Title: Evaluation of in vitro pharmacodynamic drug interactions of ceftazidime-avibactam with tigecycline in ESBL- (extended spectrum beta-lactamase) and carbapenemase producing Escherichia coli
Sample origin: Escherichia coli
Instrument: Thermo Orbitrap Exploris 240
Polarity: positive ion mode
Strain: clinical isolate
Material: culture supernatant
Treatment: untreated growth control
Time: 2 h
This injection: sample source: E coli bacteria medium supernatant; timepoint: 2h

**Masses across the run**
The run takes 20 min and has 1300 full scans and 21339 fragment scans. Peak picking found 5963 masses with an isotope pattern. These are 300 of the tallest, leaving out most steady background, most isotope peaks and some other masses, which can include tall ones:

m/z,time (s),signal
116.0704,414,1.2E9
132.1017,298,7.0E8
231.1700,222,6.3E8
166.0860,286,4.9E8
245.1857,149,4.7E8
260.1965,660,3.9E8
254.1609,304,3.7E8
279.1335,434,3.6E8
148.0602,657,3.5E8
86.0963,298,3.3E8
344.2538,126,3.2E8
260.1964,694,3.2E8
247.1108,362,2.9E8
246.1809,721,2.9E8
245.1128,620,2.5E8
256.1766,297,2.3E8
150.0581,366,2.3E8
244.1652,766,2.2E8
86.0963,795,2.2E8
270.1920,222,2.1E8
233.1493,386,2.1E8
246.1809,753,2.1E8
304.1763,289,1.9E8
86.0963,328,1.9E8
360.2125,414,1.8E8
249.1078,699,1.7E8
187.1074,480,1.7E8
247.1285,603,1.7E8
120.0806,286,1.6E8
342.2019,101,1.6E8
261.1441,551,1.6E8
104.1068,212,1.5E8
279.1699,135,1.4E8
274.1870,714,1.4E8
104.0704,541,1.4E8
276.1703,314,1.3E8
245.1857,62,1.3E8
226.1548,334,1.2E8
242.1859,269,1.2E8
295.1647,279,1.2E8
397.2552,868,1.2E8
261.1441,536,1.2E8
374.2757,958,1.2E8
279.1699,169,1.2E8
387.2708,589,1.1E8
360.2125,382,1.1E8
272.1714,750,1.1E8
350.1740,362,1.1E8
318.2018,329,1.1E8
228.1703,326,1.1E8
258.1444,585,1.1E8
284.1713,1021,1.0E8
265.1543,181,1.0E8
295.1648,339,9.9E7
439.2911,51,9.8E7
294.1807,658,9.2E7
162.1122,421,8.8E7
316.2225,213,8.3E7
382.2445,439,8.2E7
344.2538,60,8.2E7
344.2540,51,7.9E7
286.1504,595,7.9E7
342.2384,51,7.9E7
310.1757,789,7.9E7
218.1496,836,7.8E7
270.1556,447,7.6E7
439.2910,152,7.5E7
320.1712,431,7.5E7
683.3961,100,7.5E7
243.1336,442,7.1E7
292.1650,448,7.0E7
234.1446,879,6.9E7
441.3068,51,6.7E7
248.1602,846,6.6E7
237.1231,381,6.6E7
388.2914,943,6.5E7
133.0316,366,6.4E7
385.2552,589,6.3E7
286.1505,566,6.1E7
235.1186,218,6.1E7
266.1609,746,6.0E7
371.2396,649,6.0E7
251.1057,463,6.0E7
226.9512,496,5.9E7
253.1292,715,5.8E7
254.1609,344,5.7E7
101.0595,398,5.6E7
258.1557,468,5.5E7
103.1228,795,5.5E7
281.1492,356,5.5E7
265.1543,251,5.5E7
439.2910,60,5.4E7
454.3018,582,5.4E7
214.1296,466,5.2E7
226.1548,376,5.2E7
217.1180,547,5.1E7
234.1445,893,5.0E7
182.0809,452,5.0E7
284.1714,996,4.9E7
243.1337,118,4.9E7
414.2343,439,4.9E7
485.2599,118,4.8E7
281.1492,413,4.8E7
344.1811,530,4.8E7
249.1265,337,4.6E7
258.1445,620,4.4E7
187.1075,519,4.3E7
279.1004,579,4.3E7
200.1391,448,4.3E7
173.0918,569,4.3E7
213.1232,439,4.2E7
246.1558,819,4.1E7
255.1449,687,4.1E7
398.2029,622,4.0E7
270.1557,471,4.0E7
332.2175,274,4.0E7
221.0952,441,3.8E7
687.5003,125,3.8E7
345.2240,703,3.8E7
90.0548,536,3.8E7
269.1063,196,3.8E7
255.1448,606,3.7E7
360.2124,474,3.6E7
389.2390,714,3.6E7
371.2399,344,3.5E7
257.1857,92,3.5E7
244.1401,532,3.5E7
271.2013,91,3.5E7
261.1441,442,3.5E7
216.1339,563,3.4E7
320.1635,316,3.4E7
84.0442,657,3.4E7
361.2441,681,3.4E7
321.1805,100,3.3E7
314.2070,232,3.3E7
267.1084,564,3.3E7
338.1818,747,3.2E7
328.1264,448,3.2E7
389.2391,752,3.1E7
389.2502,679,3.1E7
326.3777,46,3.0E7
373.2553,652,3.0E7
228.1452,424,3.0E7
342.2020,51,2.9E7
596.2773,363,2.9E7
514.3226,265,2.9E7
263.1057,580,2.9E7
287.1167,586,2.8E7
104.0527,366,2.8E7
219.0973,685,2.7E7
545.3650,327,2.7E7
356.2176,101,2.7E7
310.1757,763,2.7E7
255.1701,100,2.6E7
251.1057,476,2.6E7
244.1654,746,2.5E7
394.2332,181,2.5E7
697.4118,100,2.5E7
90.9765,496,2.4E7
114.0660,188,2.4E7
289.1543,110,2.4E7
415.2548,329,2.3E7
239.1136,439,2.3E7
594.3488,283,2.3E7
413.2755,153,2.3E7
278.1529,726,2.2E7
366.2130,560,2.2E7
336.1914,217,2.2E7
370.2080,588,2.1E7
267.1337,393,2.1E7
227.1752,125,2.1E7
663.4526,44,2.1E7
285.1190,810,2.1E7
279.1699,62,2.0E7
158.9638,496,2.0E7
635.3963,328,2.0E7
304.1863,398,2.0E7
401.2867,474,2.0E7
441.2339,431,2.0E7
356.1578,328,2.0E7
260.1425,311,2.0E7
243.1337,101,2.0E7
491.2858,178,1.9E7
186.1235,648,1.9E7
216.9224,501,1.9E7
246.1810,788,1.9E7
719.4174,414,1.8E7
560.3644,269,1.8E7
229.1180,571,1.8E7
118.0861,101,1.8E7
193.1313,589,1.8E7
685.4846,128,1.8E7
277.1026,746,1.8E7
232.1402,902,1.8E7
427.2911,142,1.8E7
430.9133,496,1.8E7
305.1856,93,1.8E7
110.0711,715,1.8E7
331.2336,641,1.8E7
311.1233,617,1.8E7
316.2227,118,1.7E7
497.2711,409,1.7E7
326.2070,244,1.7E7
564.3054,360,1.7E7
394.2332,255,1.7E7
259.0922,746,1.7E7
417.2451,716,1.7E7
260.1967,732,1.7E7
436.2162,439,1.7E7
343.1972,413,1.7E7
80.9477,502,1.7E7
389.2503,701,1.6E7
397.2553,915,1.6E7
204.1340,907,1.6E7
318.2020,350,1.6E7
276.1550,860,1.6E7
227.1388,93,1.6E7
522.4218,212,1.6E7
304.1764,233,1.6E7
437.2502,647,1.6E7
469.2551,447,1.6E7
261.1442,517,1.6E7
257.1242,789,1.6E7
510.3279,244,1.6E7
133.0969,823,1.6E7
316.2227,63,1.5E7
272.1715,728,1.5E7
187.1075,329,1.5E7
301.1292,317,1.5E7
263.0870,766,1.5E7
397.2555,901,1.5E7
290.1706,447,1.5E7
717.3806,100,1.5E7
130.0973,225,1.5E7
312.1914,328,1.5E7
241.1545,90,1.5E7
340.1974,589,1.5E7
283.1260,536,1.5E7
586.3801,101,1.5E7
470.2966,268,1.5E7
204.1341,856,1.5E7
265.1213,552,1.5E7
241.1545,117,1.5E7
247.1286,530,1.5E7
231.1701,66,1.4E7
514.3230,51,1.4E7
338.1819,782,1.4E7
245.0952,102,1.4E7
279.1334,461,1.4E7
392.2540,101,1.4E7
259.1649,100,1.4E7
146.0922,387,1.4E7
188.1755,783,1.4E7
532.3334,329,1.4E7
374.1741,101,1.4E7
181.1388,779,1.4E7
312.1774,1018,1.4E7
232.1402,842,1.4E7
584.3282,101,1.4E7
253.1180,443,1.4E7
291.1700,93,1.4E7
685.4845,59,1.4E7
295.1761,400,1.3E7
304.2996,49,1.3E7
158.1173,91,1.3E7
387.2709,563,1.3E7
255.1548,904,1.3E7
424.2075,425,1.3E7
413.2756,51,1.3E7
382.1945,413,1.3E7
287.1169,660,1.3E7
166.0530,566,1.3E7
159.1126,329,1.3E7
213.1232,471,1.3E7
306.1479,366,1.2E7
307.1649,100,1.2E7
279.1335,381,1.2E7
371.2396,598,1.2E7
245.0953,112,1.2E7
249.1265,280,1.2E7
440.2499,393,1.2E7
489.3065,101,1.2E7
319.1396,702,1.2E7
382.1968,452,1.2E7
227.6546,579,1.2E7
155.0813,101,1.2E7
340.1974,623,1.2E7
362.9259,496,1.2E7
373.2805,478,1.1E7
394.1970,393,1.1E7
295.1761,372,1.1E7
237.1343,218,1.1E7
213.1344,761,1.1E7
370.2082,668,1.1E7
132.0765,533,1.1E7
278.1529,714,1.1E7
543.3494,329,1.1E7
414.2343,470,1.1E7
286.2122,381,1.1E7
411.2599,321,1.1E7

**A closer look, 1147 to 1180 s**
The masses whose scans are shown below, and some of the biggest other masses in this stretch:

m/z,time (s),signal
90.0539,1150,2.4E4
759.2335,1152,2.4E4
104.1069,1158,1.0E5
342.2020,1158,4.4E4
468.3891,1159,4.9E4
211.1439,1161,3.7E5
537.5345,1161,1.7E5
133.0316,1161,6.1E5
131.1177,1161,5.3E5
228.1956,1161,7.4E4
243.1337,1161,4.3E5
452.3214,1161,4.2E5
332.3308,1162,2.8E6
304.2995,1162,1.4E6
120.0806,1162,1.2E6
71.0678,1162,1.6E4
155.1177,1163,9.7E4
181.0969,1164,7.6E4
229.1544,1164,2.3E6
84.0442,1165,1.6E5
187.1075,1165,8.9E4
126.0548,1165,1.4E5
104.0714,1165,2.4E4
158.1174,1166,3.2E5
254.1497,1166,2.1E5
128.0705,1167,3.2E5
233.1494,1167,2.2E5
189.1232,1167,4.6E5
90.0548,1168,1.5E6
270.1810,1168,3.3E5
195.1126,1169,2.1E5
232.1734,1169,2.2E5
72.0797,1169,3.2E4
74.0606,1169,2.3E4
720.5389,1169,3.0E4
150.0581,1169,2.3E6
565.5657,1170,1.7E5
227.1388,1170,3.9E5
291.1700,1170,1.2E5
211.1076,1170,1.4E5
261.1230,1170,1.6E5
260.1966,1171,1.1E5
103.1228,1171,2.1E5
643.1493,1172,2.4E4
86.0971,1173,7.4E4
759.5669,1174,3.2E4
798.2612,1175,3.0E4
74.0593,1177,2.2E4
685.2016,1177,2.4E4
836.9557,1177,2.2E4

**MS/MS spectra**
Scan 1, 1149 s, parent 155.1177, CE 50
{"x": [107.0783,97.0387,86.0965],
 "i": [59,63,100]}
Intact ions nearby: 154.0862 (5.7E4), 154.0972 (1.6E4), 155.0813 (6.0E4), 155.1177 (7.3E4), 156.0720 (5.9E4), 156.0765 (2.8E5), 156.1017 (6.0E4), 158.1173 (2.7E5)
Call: C8H15N2O+; most likely C8H14N2O as [M+H]+. No structure assigned. Confidence 0.83.
Peak assignments: 86.0965: C5H12N+ loss of C3H3NO | 97.0387: C4H5N2O+ loss of C4H10

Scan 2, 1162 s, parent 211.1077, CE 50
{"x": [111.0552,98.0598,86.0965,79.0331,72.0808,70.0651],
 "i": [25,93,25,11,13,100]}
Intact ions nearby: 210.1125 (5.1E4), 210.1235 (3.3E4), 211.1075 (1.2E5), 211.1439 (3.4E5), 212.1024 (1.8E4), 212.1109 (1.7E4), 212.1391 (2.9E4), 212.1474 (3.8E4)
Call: Composition C10H15N2O3+; not identified further. Confidence 0.99.
Peak assignments: 70.0651: C4H8N+ | 72.0808: C4H10N+ | 86.0965: C5H12N+ | 98.0598: C5H8NO+ | 111.0552: C5H7N2O+
Ranked candidates for C10H14N2O3 [M+H]+: Cyclic-Pro-hyp, O=C1C2CC(O)CN2C(=O)C2CCCN12, p=0.11 | other, p=0.89

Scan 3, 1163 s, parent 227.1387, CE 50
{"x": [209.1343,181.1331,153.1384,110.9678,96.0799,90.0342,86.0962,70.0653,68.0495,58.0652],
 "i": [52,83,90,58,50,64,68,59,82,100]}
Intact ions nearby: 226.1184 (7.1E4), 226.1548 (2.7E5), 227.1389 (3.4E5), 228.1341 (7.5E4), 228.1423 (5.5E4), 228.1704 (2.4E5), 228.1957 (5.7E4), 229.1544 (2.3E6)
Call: C11H19N2O3+; most likely C11H18N2O3 as [M+H]+. No structure assigned. Confidence 0.97. Likely class: Carboxylic acids and derivatives.
Peak assignments: 58.0652: C3H8N+ | 68.0495: C4H6N+ | 70.0653: C4H8N+ | 86.0962: C5H12N+ | 90.0342: C6H4N+ | 96.0799: C6H10N+ | 153.1384: C9H17N2+ loss of C2H2O3 | 181.1331: C10H17N2O+ loss of CH2O2
Ranked candidates for C11H18N2O3 [M+H]+: Staphyloamide A, CCC(C)C1NC(=O)C2(O)CCCN2C1=O, p=0.13 | CCC(C)C1NC(=O)C2CCC(O)N2C1=O, p=0.06 | CC(C)CC1N=C(O)C2CCC(O)N2C1=O, p=0.05 | CCC(C)C1NC(=O)C2C(O)CCN2C1=O, p=0.05 | CCC(C)C(NC(=O)C1CCC=N1)C(=O)O (in silico), p=0.03 | other, p=0.68

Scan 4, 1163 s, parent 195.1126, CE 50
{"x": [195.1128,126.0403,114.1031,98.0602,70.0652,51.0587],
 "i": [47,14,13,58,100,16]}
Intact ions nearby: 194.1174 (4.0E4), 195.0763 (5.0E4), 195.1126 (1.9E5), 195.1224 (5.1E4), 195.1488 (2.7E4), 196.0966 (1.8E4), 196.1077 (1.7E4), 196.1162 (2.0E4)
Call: Composition C10H15N2O2+; not identified further. Confidence 0.99.
Peak assignments: 70.0652: C4H8N+ | 98.0602: C5H8NO+ loss of C5H7NO | 195.1128: C10H15N2O2+ (precursor)

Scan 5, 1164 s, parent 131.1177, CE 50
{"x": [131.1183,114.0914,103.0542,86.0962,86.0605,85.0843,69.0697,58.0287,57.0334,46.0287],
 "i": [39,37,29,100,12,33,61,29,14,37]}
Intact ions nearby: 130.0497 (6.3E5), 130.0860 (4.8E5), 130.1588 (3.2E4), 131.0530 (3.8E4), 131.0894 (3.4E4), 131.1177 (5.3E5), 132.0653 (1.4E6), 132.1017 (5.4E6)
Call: C6H15N2O+; most likely C6H14N2O as [M+H]+. No structure assigned. Confidence 0.96.
Peak assignments: 46.0287: CH4NO+ loss of C5H11N | 57.0334: C3H5O+ loss of C3H10N2 | 58.0287: C2H4NO+ loss of C4H11N | 69.0697: C5H9+ loss of CH6N2O | 86.0605: C4H8NO+ loss of C2H7N | 86.0962: C5H12N+ loss of CH3NO | 114.0914: C6H12NO+ loss of NH3 | 131.1183: C6H15N2O+ (precursor)
Ranked candidates for C6H14N2O [M+H]+: N-(5-aminopentyl)formamide, NCCCCCNC=O, p=0.45 | other, p=0.55

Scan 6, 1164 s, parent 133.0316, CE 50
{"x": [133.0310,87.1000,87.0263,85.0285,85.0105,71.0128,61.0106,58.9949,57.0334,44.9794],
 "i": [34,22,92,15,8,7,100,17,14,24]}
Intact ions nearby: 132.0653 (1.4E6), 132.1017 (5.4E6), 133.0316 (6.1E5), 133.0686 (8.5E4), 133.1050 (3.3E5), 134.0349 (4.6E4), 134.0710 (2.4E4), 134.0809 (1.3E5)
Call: Composition C5H9O2S+; not identified further. Confidence 1.00.
Peak assignments: 44.9794: CHS+ loss of C4H8O2 | 57.0334: C3H5O+ loss of C2H4OS | 58.9949: C2H3S+ loss of C3H6O2 | 61.0106: C2H5S+ loss of C3H4O2 | 71.0128: C3H3O2+ loss of C2H6S | 85.0105: C4H5S+ loss of CH4O2 | 85.0285: C4H5O2+ loss of CH4S | 87.0263: C4H7S+ loss of CH2O2 | 133.0310: C5H9O2S+ (precursor)

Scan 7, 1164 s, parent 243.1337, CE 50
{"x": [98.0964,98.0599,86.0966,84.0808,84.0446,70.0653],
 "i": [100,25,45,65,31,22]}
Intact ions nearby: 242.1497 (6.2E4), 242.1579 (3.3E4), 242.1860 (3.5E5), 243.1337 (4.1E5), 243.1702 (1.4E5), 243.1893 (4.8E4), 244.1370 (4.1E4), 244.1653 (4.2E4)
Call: Composition C11H19N2O4+; not identified further. Confidence 0.99.
Peak assignments: 70.0653: C4H8N+ | 84.0446: C4H6NO+ | 84.0808: C5H10N+ | 86.0966: C5H12N+ | 98.0599: C5H8NO+ | 98.0964: C6H12N+

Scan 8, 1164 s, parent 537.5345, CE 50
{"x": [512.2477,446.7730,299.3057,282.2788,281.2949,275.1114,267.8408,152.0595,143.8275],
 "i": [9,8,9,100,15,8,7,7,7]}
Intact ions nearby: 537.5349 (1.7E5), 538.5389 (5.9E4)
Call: C34H69N2O2+; most likely C34H68N2O2 as [M+H]+. No structure assigned. Confidence 0.96.
Peak assignments: 281.2949: C18H37N2+ | 282.2788: C18H36NO+ | 299.3057: C18H39N2O+
Ranked candidates for C34H68N2O2 [M+H]+: N-[2-(hexadecanoylamino)ethyl]hexadecanamide, CCCCCCCCCCCCCCCC(=O)NCCNC(=O)CCCCCCCCCCCCCCC, p=0.58 | other, p=0.42

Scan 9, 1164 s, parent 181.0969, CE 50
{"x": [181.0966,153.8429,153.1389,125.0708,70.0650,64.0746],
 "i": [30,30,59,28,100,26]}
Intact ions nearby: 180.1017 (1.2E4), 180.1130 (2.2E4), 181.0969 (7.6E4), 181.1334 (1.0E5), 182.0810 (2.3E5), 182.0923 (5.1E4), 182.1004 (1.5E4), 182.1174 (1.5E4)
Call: Composition C9H13N2O2+; not identified further. Confidence 0.93.
Peak assignments: 70.0650: C4H8N+ | 125.0708: C6H9N2O+ loss of C3H4O | 181.0966: C9H13N2O2+ (precursor)

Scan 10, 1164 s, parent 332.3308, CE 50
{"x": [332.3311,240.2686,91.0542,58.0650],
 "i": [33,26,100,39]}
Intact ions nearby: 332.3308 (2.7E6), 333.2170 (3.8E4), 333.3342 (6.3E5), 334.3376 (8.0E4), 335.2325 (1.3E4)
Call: [M]+ of C23H42N: Benzyl-dimethyl-tetradecylammonium, CCCCCCCCCCCCCC[N+](C)(C)Cc1ccccc1, or an isomer much like it. Confidence 0.97.
Peak assignments: 58.0650: C3H8N+ | 91.0542: C7H7+ | 240.2686: C16H34N+ loss of C7H8 | 332.3311: C23H42N+ (precursor)

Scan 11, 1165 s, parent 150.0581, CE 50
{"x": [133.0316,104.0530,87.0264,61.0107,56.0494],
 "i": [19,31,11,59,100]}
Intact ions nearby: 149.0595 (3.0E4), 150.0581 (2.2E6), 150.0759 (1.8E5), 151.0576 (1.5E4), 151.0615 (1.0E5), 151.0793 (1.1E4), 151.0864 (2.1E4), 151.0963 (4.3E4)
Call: Putatively Methionine (C5H11NO2S, [M+H]+): CSCCC(N)C(=O)O No standard was run, so an isomer is possible.
Peak assignments: 56.0494: C3H6N+ loss of C2H6O2S | 61.0107: C2H5S+ loss of C3H7NO2 | 87.0264: C4H7S+ loss of CH5NO2 | 104.0530: C4H10NS+ loss of CH2O2 | 133.0316: C5H9O2S+ loss of NH3

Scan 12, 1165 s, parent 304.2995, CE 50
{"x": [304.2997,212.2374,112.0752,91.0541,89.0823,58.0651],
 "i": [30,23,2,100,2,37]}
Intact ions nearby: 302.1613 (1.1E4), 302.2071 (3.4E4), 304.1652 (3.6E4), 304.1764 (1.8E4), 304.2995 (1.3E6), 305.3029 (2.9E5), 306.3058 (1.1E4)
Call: Composition C21H38N+; not identified further. Confidence 1.00. Likely class: Benzene and substituted derivatives.
Peak assignments: 58.0651: C3H8N+ | 91.0541: C7H7+ | 212.2374: C14H30N+ loss of C7H8 | 304.2997: C21H38N+ (precursor)

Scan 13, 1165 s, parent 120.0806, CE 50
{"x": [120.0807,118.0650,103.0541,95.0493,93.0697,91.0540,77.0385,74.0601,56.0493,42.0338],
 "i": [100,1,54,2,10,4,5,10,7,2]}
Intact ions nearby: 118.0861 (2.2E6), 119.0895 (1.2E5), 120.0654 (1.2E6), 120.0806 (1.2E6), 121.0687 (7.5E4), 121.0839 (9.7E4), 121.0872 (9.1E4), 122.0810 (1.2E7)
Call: Composition C8H10N+; not identified further. Possibly formed in the source. Confidence 1.00.
Peak assignments: 42.0338: C2H4N+ loss of C6H6 | 56.0493: C3H6N+ loss of C5H4 | 77.0385: C6H5+ loss of C2H5N | 91.0540: C7H7+ loss of CH3N | 93.0697: C7H9+ loss of HCN | 103.0541: C8H7+ loss of NH3 | 120.0807: C8H10N+ (precursor)

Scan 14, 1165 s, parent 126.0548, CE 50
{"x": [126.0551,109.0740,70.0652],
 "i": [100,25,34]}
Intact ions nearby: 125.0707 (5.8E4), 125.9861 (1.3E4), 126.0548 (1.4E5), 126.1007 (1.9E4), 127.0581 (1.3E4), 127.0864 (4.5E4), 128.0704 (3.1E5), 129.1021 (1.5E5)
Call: Composition C6H8NO2+; not identified further. Confidence 0.99.
Peak assignments: 70.0652: C4H8N+ loss of C2O2 | 126.0551: C6H8NO2+ (precursor)

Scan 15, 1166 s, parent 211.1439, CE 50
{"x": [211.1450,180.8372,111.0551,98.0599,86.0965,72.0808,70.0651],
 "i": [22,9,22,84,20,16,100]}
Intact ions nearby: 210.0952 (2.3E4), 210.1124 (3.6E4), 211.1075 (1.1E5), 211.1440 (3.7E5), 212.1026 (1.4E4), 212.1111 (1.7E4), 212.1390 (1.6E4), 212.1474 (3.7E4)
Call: Composition C11H19N2O2+; not identified further. Confidence 1.00.
Peak assignments: 70.0651: C4H8N+ | 72.0808: C4H10N+ | 86.0965: C5H12N+ | 98.0599: C5H8NO+ | 111.0551: C5H7N2O+ | 211.1450: C11H19N2O2+ (precursor)

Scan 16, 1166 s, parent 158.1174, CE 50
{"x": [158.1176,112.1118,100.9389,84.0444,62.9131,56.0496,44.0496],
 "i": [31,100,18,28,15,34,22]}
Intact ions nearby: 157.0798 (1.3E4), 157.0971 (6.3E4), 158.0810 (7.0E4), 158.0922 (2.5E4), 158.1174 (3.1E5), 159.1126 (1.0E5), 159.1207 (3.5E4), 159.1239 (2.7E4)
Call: C8H16NO2+; most likely C8H15NO2 as [M+H]+. No structure assigned. Confidence 0.81. Likely class: Carboxylic acids and derivatives.
Peak assignments: 44.0496: C2H6N+ | 56.0496: C3H6N+ | 84.0444: C4H6NO+ loss of C4H10O | 112.1118: C7H14N+ loss of CH2O2 | 158.1176: C8H16NO2+ (precursor)
Ranked candidates for C8H15NO2 [M+H]+: 2-(ethenylamino)-4-methylpentanoic acid, C=CNC(CC(C)C)C(=O)O, p=0.18 | 2-methyl-4-(2-methylpropyl)-1,3-oxazolidin-5-one, CC(C)CC1NC(C)OC1=O, p=0.09 | 2-(pentylideneamino)propanoic acid, CCCCC=NC(C)C(=O)O, p=0.06 | C=CNC(C(=O)O)C(C)CC (in silico), p=0.05 | other, p=0.62

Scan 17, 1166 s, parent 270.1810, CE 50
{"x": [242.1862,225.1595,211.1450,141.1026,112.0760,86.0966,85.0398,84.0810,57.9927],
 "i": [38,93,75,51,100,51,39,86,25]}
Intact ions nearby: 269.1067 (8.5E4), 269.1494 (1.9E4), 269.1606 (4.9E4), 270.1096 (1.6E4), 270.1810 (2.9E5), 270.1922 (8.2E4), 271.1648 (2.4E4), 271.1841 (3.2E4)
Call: Composition C13H24N3O3+; not identified further. Confidence 0.94.
Peak assignments: 57.9927: CNO2+ | 84.0810: C5H10N+ | 85.0398: C3H5N2O+ | 86.0966: C5H12N+ | 112.0760: C6H10NO+ | 141.1026: C7H13N2O+ | 225.1595: C12H21N2O2+ loss of CH3NO | 242.1862: C12H24N3O2+ loss of CO

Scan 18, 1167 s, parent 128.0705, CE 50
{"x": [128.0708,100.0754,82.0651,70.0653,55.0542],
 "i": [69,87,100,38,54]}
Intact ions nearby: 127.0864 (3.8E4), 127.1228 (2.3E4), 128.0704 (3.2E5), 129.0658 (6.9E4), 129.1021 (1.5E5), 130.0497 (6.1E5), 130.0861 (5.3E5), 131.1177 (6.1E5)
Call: C6H10NO2+; most likely C6H9NO2 as [M+H]+. No structure assigned. Confidence 0.78.
Peak assignments: 55.0542: C4H7+ loss of C2H3NO2 | 70.0653: C4H8N+ loss of C2H2O2 | 82.0651: C5H8N+ loss of CH2O2 | 100.0754: C5H10NO+ loss of CO | 128.0708: C6H10NO2+ (precursor)

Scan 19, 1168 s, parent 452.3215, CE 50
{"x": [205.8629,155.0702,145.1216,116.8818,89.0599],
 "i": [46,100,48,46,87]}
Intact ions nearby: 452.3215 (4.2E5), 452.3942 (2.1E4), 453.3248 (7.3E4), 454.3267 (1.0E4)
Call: [M+NH4]+ of C22H42O8; probably Bis[2-(2-butoxyethoxy)ethyl] hexandioate, CCCCOCCOCCOC(=O)CCCCC(=O)OCCOCCOCCCC or a near isomer. Confidence 0.72.
Peak assignments: 89.0599: C4H9O2+ | 145.1216: C8H17O2+ | 155.0702: C8H11O3+
Ranked candidates for C22H42O8 [M+NH4]+: Bis[2-(2-butoxyethoxy)ethyl] hexandioate, CCCCOCCOCCOC(=O)CCCCC(=O)OCCOCCOCCCC, p=0.42 | other, p=0.58

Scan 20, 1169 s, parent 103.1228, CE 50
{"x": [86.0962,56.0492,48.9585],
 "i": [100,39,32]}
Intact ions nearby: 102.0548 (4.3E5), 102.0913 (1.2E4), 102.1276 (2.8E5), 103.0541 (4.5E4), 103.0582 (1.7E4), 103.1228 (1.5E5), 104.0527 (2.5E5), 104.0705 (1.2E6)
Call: C5H15N2+; most likely C5H14N2 as [M+H]+. No structure assigned. Confidence 0.85. Likely class: Organonitrogen compounds.
Peak assignments: 56.0492: C3H6N+ | 86.0962: C5H12N+ loss of NH3
Ranked candidates for C5H14N2 [M+H]+: Cadaverine, NCCCCCN, p=0.34 | Dimethylaminopropylamine, CN(C)CCCN, p=0.07 | N-Isopropylethylenediamine, CC(C)NCCN, p=0.06 | other, p=0.53

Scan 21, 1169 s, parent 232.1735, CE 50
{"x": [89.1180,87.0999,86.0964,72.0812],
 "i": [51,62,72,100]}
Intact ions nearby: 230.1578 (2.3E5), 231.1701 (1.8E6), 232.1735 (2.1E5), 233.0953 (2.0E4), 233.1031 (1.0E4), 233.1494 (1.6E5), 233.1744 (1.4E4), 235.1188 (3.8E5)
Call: Tentatively ValylIsoleucine, CCC(C)C(NC(=O)C(N)C(C)C)C(=O)O or a related isomer (C11H22N2O3, [M+H]+). The selected precursor is its M+1 isotope peak. Confidence 0.51.

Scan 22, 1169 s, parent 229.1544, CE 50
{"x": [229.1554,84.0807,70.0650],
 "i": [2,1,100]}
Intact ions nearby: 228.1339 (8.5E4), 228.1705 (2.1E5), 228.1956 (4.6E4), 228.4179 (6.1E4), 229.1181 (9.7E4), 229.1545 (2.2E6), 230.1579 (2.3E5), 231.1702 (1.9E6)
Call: C11H21N2O3+; most likely C11H20N2O3 as [M+H]+. No structure assigned. Confidence 0.72.
Peak assignments: 70.0650: C4H8N+ | 229.1554: C11H21N2O3+ (precursor)
Ranked candidates for C11H20N2O3 [M+H]+: Pro-ile, CCC(C)C(NC(=O)C1CCCN1)C(=O)O, p=0.12 | other, p=0.88

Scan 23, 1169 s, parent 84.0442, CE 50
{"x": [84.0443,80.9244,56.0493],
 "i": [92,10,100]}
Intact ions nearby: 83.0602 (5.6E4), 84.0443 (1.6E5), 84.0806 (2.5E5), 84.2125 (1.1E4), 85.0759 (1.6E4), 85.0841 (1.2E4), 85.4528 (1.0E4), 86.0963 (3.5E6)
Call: Composition C4H6NO+; not identified further. This scan alone may not settle the call. Confidence 0.98. The spectrum may be mixed.
Peak assignments: 56.0493: C3H6N+ loss of CO | 84.0443: C4H6NO+ (precursor)

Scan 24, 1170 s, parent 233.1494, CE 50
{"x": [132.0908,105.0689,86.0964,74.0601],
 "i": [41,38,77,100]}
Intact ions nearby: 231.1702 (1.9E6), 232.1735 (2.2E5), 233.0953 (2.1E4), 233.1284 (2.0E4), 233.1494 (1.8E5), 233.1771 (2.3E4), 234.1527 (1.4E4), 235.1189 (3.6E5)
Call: C10H21N2O4+; most likely C10H20N2O4 as [M+H]+. No structure assigned. Confidence 0.70. Likely class: Carboxylic acids and derivatives.
Peak assignments: 74.0601: C3H8NO+ | 86.0964: C5H12N+ | 105.0689: C8H9+

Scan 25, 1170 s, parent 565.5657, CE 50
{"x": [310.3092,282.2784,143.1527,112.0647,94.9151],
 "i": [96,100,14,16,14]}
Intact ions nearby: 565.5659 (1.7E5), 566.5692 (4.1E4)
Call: Ion formula probably C36H73N2O2+. Confidence 0.83.
Peak assignments: 282.2784: C18H36NO+ | 310.3092: C20H40NO+
Ranked candidates for C36H72N2O2 [M+H]+: N-[2-(hexadecanoylamino)ethyl]octadecanamide, CCCCCCCCCCCCCCCCCC(=O)NCCNC(=O)CCCCCCCCCCCCCCC, p=0.11 | other, p=0.89

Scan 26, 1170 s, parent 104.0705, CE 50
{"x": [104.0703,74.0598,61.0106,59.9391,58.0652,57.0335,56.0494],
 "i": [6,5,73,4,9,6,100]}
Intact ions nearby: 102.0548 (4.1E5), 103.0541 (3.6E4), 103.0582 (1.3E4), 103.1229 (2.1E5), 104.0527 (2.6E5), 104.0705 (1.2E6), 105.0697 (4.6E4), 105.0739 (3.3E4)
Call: C4H10NO2+; most likely C4H9NO2 as [M+H]+. No structure assigned. Confidence 0.86.
Peak assignments: 56.0494: C3H6N+ loss of CH4O2 | 57.0335: C3H5O+ loss of CH5NO | 58.0652: C3H8N+ loss of CH2O2 | 74.0598: C3H8NO+ loss of CH2O | 104.0703: C4H10NO2+ (precursor)
Ranked candidates for C4H9NO2 [M+H]+: (3-aminooxetan-3-yl)methanol, NC1(CO)COC1, p=0.11 | other, p=0.89

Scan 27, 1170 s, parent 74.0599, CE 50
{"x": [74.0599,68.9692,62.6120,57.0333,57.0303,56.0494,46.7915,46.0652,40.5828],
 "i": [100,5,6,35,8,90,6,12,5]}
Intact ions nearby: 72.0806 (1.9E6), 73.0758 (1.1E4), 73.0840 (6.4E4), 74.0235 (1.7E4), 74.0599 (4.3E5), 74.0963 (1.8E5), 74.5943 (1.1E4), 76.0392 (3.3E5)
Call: C3H8NO+; most likely C3H7NO as [M+H]+. No structure assigned. Confidence 0.98.
Peak assignments: 46.0652: C2H8N+ loss of CO | 56.0494: C3H6N+ loss of H2O | 57.0333: C3H5O+ loss of NH3 | 74.0599: C3H8NO+ (precursor)
Ranked candidates for C3H7NO [M+H]+: Aminoacetone, CC(=O)CN, p=0.18 | 3-Aminopropanal, NCCC=O, p=0.06 | Alaninal, CC(N)C=O, p=0.05 | other, p=0.71

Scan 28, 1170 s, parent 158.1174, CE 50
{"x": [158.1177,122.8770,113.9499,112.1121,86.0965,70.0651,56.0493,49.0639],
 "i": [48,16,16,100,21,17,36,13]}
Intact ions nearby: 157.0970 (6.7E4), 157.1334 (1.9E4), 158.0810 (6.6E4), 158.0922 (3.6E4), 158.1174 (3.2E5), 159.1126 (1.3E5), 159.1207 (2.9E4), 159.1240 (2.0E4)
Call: C8H16NO2+; most likely C8H15NO2 as [M+H]+. No structure assigned. Confidence 0.80.
Peak assignments: 56.0493: C3H6N+ | 70.0651: C4H8N+ loss of C4H8O2 | 86.0965: C5H12N+ loss of C3H4O2 | 112.1121: C7H14N+ loss of CH2O2 | 158.1177: C8H16NO2+ (precursor)
Ranked candidates for C8H15NO2 [M+H]+: 2-(ethenylamino)-4-methylpentanoic acid, C=CNC(CC(C)C)C(=O)O, p=0.06 | 2-methyl-4-(2-methylpropyl)-1,3-oxazolidin-5-one, CC(C)CC1NC(C)OC1=O, p=0.04 | other, p=0.90

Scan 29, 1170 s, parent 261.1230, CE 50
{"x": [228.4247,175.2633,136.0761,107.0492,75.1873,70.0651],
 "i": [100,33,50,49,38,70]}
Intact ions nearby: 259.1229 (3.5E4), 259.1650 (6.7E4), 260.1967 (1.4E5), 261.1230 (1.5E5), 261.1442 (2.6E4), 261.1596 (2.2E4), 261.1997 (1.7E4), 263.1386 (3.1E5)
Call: Tentatively cyclo(tyrosyl-prolyl), O=C1NC(Cc2ccc(O)cc2)C(=O)N2CCCC12 or a related isomer (C14H16N2O3, [M+H]+). Much of the strong signal is not assigned to this ion.

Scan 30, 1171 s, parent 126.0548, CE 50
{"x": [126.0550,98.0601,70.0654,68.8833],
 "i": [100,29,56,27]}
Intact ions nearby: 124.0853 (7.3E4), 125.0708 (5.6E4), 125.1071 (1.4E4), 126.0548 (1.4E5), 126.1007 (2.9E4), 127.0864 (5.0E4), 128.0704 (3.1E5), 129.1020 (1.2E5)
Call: C6H8NO2+; most likely C6H7NO2 as [M+H]+. No structure assigned. Confidence 0.72.
Peak assignments: 70.0654: C4H8N+ loss of C2O2 | 98.0601: C5H8NO+ loss of CO | 126.0550: C6H8NO2+ (precursor)

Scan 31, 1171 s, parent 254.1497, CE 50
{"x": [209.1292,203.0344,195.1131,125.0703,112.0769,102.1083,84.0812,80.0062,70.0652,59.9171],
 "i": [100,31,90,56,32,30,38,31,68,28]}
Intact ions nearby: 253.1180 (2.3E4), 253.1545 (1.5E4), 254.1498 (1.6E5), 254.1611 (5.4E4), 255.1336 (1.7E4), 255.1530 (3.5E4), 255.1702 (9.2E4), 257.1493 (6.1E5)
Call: Composition C12H20N3O3+; not identified further. Confidence 0.92.
Peak assignments: 70.0652: C4H8N+ | 84.0812: C5H10N+ | 125.0703: C6H9N2O+ | 195.1131: C10H15N2O2+ loss of C2H5NO | 209.1292: C11H17N2O2+ loss of CH3NO

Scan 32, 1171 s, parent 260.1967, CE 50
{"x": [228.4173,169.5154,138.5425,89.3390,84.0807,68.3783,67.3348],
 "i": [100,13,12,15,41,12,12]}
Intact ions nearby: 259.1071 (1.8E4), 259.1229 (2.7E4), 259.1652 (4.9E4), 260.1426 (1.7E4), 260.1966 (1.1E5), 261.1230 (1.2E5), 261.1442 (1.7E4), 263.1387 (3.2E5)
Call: Composition C12H26N3O3+; not identified further. This scan alone may not settle the call. Much of the strong signal is not assigned to this ion.

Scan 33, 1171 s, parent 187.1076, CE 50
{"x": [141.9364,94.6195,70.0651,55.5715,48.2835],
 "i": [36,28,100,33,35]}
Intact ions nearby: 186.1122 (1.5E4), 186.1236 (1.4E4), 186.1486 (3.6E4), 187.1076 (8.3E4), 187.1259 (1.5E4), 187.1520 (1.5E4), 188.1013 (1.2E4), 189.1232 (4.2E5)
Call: Composition C8H15N2O3+; not identified further. This scan alone may not settle the call. Much of the strong signal is not assigned to this ion.

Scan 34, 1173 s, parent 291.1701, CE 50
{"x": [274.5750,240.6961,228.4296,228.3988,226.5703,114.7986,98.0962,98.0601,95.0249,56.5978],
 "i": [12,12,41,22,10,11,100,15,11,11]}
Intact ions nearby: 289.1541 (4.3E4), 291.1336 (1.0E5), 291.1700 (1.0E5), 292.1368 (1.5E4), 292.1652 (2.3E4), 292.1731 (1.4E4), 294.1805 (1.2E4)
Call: C16H23N2O3+; most likely C16H22N2O3 as [M+H]+. No structure assigned.

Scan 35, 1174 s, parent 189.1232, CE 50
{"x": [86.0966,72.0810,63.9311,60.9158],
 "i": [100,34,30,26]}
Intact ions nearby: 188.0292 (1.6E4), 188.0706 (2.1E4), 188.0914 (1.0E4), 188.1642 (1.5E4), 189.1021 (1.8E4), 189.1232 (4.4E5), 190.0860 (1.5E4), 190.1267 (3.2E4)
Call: C8H17N2O3+; most likely C8H16N2O3 as [M+H]+. No structure assigned. Confidence 0.75.
Peak assignments: 72.0810: C4H10N+ | 86.0966: C5H12N+
Ranked candidates for C8H16N2O3 [M+H]+: Gly-Ile, CCC(C)C(NC(=O)CN)C(=O)O, p=0.20 | other, p=0.80

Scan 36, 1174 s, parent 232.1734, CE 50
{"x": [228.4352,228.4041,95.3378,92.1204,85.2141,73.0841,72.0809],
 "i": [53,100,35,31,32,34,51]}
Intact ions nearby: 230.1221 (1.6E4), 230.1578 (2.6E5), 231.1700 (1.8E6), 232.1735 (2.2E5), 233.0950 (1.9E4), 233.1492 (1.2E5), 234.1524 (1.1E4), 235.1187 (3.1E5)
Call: Composition C11H23N2O3+; not identified further. The selected precursor is its M+1 isotope peak.

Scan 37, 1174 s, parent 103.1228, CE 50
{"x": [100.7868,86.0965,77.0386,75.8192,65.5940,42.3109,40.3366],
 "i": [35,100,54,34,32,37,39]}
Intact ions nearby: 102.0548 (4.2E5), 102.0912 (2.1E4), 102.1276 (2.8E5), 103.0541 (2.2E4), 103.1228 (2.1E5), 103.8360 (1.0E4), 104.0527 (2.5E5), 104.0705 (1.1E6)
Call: [M+H]+ of C5H14N2, probably Cadaverine, NCCCCCN. Much of the strong signal is not assigned to this ion.

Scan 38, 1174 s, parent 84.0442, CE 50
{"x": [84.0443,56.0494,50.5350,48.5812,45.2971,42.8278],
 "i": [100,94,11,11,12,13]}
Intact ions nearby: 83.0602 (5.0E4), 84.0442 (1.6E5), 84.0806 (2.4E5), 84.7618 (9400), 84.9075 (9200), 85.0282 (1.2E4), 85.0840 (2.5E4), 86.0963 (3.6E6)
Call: Composition C4H6NO+; not identified further. This scan alone may not settle the call. Confidence 0.96. The spectrum may be mixed.
Peak assignments: 56.0494: C3H6N+ loss of CO | 84.0443: C4H6NO+ (precursor)

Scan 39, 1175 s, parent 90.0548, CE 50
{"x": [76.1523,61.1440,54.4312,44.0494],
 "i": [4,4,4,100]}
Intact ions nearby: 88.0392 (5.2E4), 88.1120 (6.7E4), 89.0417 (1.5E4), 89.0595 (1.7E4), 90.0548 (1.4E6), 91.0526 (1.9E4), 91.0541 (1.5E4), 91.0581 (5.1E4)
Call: C3H8NO2+; most likely C3H7NO2 as [M+H]+. No structure assigned. This scan alone may not settle the call. Confidence 0.78.
Peak assignments: 44.0494: C2H6N+ loss of CH2O2
Ranked candidates for C3H7NO2 [M+H]+: Alanine, CC(N)C(=O)O, p=0.31 | other, p=0.69

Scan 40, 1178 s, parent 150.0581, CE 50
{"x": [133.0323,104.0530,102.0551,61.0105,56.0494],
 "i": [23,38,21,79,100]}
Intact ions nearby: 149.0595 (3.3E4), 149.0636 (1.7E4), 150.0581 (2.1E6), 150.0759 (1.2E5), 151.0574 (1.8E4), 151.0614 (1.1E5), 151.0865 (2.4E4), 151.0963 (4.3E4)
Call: Neutral formula C5H11NO2S ([M+H]+); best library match Methionine, SMILES CSCCC(N)C(=O)O.
Peak assignments: 56.0494: C3H6N+ loss of C2H6O2S | 61.0105: C2H5S+ loss of C3H7NO2 | 102.0551: C4H8NO2+ loss of CH4S | 104.0530: C4H10NS+ loss of CH2O2 | 133.0323: C5H9O2S+ loss of NH3

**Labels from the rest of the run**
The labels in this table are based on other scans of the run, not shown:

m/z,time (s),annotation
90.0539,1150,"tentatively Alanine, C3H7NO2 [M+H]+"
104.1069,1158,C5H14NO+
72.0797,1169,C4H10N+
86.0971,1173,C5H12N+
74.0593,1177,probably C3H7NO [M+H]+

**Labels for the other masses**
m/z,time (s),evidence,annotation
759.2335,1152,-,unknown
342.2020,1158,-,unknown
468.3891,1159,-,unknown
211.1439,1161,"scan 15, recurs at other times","C11H19N2O2+ (perhaps background, or a peak's tail)"
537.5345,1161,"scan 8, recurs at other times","probably C34H68N2O2 [M+H]+ (perhaps background, or a peak's tail)"
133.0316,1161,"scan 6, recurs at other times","C5H9O2S+ (perhaps background, or a peak's tail)"
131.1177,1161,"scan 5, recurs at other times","probably C6H14N2O [M+H]+ (perhaps background, or a peak's tail)"
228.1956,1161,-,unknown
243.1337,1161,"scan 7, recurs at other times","C11H19N2O4+ (perhaps background, or a peak's tail)"
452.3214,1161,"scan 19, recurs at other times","likely Bis[2-(2-butoxyethoxy)ethyl] hexandioate or an isomer, C22H42O8 [M+NH4]+, usually a lab contaminant (perhaps background, or a peak's tail)"
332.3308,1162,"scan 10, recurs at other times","Benzyl-dimethyl-tetradecylammonium or an isomer, C23H42N [M]+, usually a lab contaminant (perhaps background, or a peak's tail)"
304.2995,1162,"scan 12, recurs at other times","C21H38N+ (perhaps background, or a peak's tail)"
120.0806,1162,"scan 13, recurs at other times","C8H10N+ (perhaps background, or a peak's tail)"
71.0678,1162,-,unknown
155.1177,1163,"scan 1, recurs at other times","probably C8H14N2O [M+H]+ (perhaps background, or a peak's tail)"
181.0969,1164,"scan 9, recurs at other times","C9H13N2O2+ (perhaps background, or a peak's tail)"
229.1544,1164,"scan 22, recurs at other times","probably C11H20N2O3 [M+H]+ (perhaps background, or a peak's tail)"
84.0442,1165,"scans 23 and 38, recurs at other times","probably C4H6NO+ (the spectrum may be mixed) (perhaps background, or a peak's tail)"
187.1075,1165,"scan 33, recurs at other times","probably C8H15N2O3+ (the spectrum may be mixed) (perhaps background, or a peak's tail)"
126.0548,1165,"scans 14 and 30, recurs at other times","probably C6H7NO2 [M+H]+ (perhaps background, or a peak's tail)"
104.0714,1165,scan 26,probably C4H9NO2 [M+H]+
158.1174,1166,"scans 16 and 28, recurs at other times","probably C8H15NO2 [M+H]+ (perhaps background, or a peak's tail)"
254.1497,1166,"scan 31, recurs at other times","C12H20N3O3+ (perhaps background, or a peak's tail)"
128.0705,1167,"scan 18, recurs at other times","probably C6H9NO2 [M+H]+ (perhaps background, or a peak's tail)"
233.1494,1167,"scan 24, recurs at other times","probably C10H20N2O4 [M+H]+ (perhaps background, or a peak's tail)"
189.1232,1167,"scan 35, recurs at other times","probably C8H16N2O3 [M+H]+ (perhaps background, or a peak's tail)"
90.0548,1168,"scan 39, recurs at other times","probably C3H7NO2 [M+H]+ (perhaps background, or a peak's tail)"
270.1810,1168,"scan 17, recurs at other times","C13H24N3O3+ (perhaps background, or a peak's tail)"
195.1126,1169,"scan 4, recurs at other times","C10H15N2O2+ (perhaps background, or a peak's tail)"
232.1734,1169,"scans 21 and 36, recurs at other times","perhaps an isotope peak of C11H23N2O3+ (perhaps background, or a peak's tail)"
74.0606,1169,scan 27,probably C3H7NO [M+H]+
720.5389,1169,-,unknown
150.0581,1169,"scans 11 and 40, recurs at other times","putatively Methionine, C5H11NO2S [M+H]+ (perhaps background, or a peak's tail)"
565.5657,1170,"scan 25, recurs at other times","tentatively C36H73N2O2+ (perhaps background, or a peak's tail)"
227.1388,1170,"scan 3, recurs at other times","probably C11H18N2O3 [M+H]+ (perhaps background, or a peak's tail)"
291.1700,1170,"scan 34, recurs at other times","probably C16H22N2O3 [M+H]+ (perhaps background, or a peak's tail)"
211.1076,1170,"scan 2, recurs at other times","C10H15N2O3+ (perhaps background, or a peak's tail)"
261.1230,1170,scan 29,"tentatively cyclo(tyrosyl-prolyl) or an isomer, C14H16N2O3 [M+H]+ (the spectrum may be mixed)"
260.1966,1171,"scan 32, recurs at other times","probably C12H26N3O3+ (the spectrum may be mixed) (perhaps background, or a peak's tail)"
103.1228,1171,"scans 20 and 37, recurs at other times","likely Cadaverine, C5H14N2 [M+H]+ (the spectrum may be mixed) (perhaps background, or a peak's tail)"
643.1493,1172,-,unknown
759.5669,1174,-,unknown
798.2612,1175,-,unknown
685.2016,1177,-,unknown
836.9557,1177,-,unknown